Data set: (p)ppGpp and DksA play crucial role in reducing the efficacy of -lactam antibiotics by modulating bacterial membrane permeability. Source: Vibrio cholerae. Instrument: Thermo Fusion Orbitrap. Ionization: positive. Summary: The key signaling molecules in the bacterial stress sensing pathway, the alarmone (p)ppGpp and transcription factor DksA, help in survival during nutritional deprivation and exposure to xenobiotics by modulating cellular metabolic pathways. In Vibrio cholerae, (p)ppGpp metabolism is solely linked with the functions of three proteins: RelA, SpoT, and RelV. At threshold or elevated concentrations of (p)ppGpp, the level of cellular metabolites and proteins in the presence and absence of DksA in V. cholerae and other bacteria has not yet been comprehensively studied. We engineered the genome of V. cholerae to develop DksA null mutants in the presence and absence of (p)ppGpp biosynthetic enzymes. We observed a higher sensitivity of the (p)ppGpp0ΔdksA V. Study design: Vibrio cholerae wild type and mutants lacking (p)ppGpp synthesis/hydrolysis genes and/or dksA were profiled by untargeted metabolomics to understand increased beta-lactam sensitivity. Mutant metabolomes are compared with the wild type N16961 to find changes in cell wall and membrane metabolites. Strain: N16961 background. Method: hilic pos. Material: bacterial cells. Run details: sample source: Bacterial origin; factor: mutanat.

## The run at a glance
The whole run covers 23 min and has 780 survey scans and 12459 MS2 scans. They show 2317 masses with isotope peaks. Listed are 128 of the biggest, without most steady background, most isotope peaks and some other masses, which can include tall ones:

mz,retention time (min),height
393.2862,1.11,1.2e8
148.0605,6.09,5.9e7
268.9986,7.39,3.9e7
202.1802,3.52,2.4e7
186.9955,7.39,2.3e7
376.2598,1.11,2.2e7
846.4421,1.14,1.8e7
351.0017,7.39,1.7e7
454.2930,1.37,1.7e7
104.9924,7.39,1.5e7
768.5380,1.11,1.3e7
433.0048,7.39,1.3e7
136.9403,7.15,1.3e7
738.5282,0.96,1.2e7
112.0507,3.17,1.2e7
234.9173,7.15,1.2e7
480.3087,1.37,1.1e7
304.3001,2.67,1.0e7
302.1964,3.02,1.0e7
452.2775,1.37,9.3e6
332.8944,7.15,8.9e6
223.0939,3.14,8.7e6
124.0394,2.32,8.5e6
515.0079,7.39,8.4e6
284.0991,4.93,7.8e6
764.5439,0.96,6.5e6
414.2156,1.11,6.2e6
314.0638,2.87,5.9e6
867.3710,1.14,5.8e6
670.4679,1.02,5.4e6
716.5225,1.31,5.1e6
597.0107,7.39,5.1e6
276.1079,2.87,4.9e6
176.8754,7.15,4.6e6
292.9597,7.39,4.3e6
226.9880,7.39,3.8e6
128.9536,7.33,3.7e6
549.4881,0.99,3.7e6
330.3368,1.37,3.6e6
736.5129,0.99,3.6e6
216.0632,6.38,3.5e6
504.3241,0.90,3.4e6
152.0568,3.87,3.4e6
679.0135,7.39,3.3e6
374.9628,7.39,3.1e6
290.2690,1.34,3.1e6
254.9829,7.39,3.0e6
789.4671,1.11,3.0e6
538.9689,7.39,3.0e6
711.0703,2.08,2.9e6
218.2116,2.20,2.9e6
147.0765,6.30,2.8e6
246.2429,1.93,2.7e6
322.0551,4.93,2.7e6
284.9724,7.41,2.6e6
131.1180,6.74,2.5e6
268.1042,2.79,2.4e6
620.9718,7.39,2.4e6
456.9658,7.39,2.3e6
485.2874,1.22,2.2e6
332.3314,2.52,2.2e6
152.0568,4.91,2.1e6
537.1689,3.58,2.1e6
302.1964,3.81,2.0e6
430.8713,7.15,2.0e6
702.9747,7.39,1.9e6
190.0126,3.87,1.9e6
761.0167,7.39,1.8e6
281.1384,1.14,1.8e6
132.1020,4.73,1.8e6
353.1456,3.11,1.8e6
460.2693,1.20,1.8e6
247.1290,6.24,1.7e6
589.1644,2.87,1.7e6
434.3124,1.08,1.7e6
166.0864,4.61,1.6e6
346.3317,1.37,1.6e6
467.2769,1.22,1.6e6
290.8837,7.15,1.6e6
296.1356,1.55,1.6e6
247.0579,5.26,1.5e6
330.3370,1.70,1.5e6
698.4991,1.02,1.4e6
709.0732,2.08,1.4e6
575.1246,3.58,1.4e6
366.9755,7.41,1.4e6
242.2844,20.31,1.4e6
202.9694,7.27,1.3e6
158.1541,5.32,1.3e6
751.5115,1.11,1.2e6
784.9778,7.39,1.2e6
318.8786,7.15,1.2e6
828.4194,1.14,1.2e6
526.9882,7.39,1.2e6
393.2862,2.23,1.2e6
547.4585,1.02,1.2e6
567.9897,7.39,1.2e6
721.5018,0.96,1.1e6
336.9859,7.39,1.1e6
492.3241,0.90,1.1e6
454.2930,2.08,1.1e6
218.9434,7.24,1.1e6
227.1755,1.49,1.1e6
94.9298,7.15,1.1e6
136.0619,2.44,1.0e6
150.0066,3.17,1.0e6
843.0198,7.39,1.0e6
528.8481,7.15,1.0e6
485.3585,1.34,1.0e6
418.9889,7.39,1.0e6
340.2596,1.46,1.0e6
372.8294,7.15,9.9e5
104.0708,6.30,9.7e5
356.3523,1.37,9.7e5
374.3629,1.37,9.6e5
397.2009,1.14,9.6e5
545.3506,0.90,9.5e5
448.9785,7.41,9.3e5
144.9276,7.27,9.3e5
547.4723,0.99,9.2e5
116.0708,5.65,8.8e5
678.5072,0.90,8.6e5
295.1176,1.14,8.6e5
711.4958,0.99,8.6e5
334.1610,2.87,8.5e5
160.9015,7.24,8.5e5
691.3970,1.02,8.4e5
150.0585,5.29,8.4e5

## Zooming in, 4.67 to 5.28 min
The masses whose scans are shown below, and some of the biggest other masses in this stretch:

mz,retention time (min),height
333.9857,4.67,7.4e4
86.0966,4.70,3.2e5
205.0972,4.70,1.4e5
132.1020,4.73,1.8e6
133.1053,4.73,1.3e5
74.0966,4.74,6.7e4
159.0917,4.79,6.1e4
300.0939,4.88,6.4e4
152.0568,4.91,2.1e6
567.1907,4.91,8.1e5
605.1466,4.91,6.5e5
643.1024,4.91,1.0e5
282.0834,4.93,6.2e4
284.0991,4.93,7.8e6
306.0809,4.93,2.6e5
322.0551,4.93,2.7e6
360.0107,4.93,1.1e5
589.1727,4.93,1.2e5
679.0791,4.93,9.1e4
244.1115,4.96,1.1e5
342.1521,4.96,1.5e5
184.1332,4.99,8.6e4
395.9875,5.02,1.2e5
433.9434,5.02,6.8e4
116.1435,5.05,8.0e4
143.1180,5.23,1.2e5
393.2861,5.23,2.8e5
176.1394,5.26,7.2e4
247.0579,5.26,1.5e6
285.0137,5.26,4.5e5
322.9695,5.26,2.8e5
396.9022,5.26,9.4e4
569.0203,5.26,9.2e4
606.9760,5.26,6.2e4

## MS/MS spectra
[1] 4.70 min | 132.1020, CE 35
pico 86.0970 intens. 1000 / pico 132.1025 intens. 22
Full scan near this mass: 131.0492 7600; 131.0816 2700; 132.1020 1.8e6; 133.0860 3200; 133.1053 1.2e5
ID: Mass differences fit CH2O2 to 86.0970. C6H14NO2+; most likely C6H13NO2 as [M+H]+. No structure assigned. Likely class: Carboxylic acids and derivatives. This scan alone may not settle the call.
Possible structures for C6H13NO2 [M+H]+ (probability): Leucine, CC(C)CC(N)C(=O)O, p=0.28 | Isoleucine, CCC(C)C(N)C(=O)O, p=0.07 | Norleucine, CCCCC(N)C(=O)O, p=0.04 | something else, p=0.61

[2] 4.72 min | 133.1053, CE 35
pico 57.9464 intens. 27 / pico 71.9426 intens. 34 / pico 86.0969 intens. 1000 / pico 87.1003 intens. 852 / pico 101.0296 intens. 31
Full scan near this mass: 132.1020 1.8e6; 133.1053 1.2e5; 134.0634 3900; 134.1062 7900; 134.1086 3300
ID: Mass differences fit CH2O2 to 87.1003. C6H14NO2+; most likely C6H13NO2 as [M+H]+. No structure assigned. Likely class: Carboxylic acids and derivatives. What was isolated is the M+1 isotope of that ion.

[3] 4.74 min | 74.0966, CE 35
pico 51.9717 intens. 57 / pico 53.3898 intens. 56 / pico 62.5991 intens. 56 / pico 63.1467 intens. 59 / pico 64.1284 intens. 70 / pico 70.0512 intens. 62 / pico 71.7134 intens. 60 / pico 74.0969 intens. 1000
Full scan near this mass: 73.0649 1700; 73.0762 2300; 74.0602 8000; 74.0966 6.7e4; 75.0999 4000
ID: Composition C4H12N+; not identified further. This scan alone may not settle the call.

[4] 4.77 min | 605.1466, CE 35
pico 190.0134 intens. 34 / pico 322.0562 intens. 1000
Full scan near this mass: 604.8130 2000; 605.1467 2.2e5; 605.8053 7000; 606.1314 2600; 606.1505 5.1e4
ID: Composition C20H26KN10O10+; not identified further. This ion alone may not settle the call.

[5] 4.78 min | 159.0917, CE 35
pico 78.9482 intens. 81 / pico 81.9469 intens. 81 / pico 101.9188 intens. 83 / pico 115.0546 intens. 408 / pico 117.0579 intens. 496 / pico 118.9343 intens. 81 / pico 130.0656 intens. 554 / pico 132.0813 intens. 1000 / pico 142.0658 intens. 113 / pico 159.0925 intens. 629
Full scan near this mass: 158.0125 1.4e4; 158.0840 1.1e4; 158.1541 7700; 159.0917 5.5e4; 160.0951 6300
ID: C10H11N2+; most likely C10H10N2 as [M+H]+. No structure assigned. Likely class: Indoles and derivatives.
Possible structures for C10H10N2 [M+H]+ (probability): 1,2,3,4-tetrahydropyrrolo[2,3-b]indole, c1ccc2c3c([nH]c2c1)NCC3, p=0.39 | 3-(aziridin-2-yl)-1H-indole, c1ccc2c(C3CN3)c[nH]c2c1, p=0.10 | 2-(1H-indol-3-yl)ethanimine, N=CCc1c[nH]c2ccccc12, p=0.06 | something else, p=0.45

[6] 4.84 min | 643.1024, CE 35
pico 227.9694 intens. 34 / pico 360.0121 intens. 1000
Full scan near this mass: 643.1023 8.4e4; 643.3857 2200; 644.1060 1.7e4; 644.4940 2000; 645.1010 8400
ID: Candidate ion formulas, none certain: C21H28N2O19P+, score 0.23. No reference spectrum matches.

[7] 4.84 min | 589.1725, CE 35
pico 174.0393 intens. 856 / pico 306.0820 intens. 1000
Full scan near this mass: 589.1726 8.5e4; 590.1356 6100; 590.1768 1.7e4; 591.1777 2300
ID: Appears at about the same time as scan 4, and the two masses fit one molecule, C20H26N10O10, as [M+K]+ there and [M+Na]+ here. Without that clue: Tentatively Guanosine, Nc1nc2c(ncn2C2OC(CO)C(O)C2O)c(=O)[nH]1 or a related isomer (C10H13N5O5, [2M+Na]+). This ion alone may not settle the call.

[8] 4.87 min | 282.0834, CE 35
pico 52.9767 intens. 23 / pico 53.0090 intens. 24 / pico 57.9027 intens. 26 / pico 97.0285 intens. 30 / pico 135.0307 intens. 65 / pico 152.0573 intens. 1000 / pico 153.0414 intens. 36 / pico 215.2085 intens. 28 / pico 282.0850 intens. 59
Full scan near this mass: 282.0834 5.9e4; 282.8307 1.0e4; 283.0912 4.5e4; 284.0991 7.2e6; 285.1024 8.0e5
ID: C10H12N5O5+; most likely C10H11N5O5 as [M+H]+. No structure assigned.
Possible structures for C10H11N5O5 [M+H]+ (probability): N=C1N=C2C(=NCN2C(C=O)OC(C=O)CO)C(=O)N1, p=0.10 | Nc1nc2c(ncn2C2OC(C=O)C(O)C2O)c(=O)[nH]1, p=0.08 | something else, p=0.82

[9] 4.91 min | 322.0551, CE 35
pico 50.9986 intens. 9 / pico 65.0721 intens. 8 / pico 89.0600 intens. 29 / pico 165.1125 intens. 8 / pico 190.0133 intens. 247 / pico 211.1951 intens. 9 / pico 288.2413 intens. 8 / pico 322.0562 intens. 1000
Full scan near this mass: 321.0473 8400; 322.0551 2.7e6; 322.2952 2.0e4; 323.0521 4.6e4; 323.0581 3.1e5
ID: Appears at about the same time as scan 7, and together they fit one molecule, C10H13N5O5, as [2M+Na]+ there and [M+K]+ here. That would make the ion C10H13KN5O5+.

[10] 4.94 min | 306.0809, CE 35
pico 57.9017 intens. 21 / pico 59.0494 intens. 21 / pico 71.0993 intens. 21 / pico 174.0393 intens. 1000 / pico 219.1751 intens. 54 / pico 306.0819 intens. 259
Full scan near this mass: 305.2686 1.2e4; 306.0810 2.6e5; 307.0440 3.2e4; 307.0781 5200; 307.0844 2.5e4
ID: Comes out with scan 7, and together they fit one molecule, C10H13N5O5, as [2M+Na]+ there and [M+Na]+ here. The ion is then C10H13N5NaO5+.

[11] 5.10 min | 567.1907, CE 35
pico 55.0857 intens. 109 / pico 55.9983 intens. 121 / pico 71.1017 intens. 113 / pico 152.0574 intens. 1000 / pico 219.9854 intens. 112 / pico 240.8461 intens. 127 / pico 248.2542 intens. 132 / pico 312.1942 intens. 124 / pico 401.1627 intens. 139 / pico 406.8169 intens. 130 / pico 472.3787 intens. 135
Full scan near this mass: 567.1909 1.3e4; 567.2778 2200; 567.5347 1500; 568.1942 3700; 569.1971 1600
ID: This mass peaks at the same time as that of scan 7, and the two masses fit one molecule, C10H13N5O5, as [2M+Na]+ there and [2M+H]+ here. That would make the ion C20H27N10O10+.

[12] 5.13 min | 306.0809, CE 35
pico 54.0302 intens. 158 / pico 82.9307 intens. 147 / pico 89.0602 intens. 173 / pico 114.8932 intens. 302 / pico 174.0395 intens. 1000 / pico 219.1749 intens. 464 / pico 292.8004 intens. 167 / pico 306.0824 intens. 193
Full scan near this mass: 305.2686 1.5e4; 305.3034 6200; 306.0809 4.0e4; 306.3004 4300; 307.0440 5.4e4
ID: This mass peaks at the same time as that of scan 7, and together they fit one molecule, C10H13N5O5, as [2M+Na]+ there and [M+Na]+ here. That would make the ion C10H13N5NaO5+.

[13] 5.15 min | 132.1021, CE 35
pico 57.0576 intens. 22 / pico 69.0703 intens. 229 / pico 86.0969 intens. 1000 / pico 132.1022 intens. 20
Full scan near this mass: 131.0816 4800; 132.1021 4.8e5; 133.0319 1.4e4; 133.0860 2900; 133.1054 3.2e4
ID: Mass differences fit CH2O2 to 86.0969. [M+H]+ of C6H13NO2; probably Isoleucine, CCC(C)C(N)C(=O)O or a near isomer. Likely class: Carboxylic acids and derivatives.

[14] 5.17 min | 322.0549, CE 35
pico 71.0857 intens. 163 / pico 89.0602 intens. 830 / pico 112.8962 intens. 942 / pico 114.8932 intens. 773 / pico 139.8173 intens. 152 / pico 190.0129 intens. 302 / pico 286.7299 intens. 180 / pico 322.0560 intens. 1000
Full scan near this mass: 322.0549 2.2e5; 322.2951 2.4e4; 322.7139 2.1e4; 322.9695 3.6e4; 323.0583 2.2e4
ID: This mass peaks at the same time as that of scan 7, and the two masses fit one molecule, C10H13N5O5, as [2M+Na]+ there and [M+K]+ here. So this ion is probably C10H13KN5O5+.

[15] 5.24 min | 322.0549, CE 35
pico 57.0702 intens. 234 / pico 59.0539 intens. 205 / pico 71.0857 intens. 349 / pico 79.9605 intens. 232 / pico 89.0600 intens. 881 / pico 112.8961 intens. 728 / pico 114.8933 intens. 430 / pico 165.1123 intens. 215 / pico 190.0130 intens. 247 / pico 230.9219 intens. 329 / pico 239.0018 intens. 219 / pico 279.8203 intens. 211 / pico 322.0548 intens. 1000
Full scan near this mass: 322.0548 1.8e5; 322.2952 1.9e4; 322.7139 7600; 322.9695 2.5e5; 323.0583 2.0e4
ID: This mass peaks at the same time as that of scan 7, and together they fit one molecule, C10H13N5O5, as [2M+Na]+ there and [M+K]+ here. So this ion is probably C10H13KN5O5+.

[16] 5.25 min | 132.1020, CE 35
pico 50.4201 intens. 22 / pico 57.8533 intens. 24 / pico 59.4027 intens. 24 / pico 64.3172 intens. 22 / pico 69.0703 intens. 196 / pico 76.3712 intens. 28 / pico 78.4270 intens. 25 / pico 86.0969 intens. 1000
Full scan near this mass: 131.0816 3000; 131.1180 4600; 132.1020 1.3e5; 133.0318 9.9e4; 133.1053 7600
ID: Mass differences fit CH2O2 to 86.0969. Fragment formulas: 86.0969 C5H12N+, 69.0703 C5H9+. C6H14NO2+; most likely C6H13NO2 as [M+H]+. No structure assigned. Likely class: Carboxylic acids and derivatives.
Possible structures for C6H13NO2 [M+H]+ (probability): Isoleucine, CCC(C)C(N)C(=O)O, p=0.30 | Norleucine, CCCCC(N)C(=O)O, p=0.06 | something else, p=0.64

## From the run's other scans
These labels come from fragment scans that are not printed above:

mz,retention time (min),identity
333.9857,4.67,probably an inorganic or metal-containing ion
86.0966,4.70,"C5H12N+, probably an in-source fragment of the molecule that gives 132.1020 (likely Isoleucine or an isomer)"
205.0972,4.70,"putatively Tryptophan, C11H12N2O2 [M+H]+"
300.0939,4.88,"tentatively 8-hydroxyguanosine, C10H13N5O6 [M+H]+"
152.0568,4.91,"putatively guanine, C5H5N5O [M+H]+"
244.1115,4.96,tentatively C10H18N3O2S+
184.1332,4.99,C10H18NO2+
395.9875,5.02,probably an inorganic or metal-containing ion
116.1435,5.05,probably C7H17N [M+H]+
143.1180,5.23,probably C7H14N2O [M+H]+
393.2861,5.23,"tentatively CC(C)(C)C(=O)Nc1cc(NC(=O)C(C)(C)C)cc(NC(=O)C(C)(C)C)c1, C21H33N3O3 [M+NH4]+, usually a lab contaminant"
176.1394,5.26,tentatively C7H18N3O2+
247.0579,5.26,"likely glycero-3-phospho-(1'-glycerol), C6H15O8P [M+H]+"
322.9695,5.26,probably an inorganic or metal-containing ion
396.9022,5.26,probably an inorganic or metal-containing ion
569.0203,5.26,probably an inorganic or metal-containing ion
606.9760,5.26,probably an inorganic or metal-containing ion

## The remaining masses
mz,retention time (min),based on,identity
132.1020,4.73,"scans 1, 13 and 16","likely Isoleucine or an isomer, C6H13NO2 [M+H]+"
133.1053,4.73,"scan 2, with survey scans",probably an isotope peak of 132.1020
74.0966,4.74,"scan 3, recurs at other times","probably C4H12N+ (perhaps background, or a peak's tail)"
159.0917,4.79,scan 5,probably C10H10N2 [M+H]+
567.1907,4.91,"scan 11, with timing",probably [2M+H]+ of the molecule that gives 589.1727 (tentatively Guanosine or an isomer)
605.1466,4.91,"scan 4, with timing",probably [2M+K]+ of the molecule that gives 589.1727 (tentatively Guanosine or an isomer)
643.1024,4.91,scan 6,unassigned
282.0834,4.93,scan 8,probably C10H11N5O5 [M+H]+
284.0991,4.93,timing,probably [M+H]+ of the molecule that gives 589.1727 (tentatively Guanosine or an isomer)
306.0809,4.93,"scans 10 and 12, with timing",probably [M+Na]+ of the molecule that gives 589.1727 (tentatively Guanosine or an isomer)
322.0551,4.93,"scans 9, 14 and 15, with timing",probably [M+K]+ of the molecule that gives 589.1727 (tentatively Guanosine or an isomer)
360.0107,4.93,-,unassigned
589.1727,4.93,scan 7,"tentatively Guanosine or an isomer, C10H13N5O5 [2M+Na]+"
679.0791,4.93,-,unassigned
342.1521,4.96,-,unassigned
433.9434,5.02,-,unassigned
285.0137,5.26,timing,probably [M+K]+ of the molecule that gives 247.0579 (likely glycero-3-phospho-(1'-glycerol))

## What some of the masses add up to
- At 4.73 min, 2 masses probably come from one molecule, likely Isoleucine or an isomer (C6H13NO2): 132.1020 [M+H]+ and 86.0966 fragment.
- At 4.93 min, 6 masses probably come from one molecule, tentatively Guanosine or an isomer (C10H13N5O5): 589.1727 [2M+Na]+, 284.0991 [M+H]+, 306.0809 [M+Na]+, 322.0551 [M+K]+, 567.1907 [2M+H]+ and 605.1466 [2M+K]+.
- At 5.26 min, 2 masses probably come from one molecule, likely glycero-3-phospho-(1'-glycerol) (C6H15O8P): 247.0579 [M+H]+ and 285.0137 [M+K]+.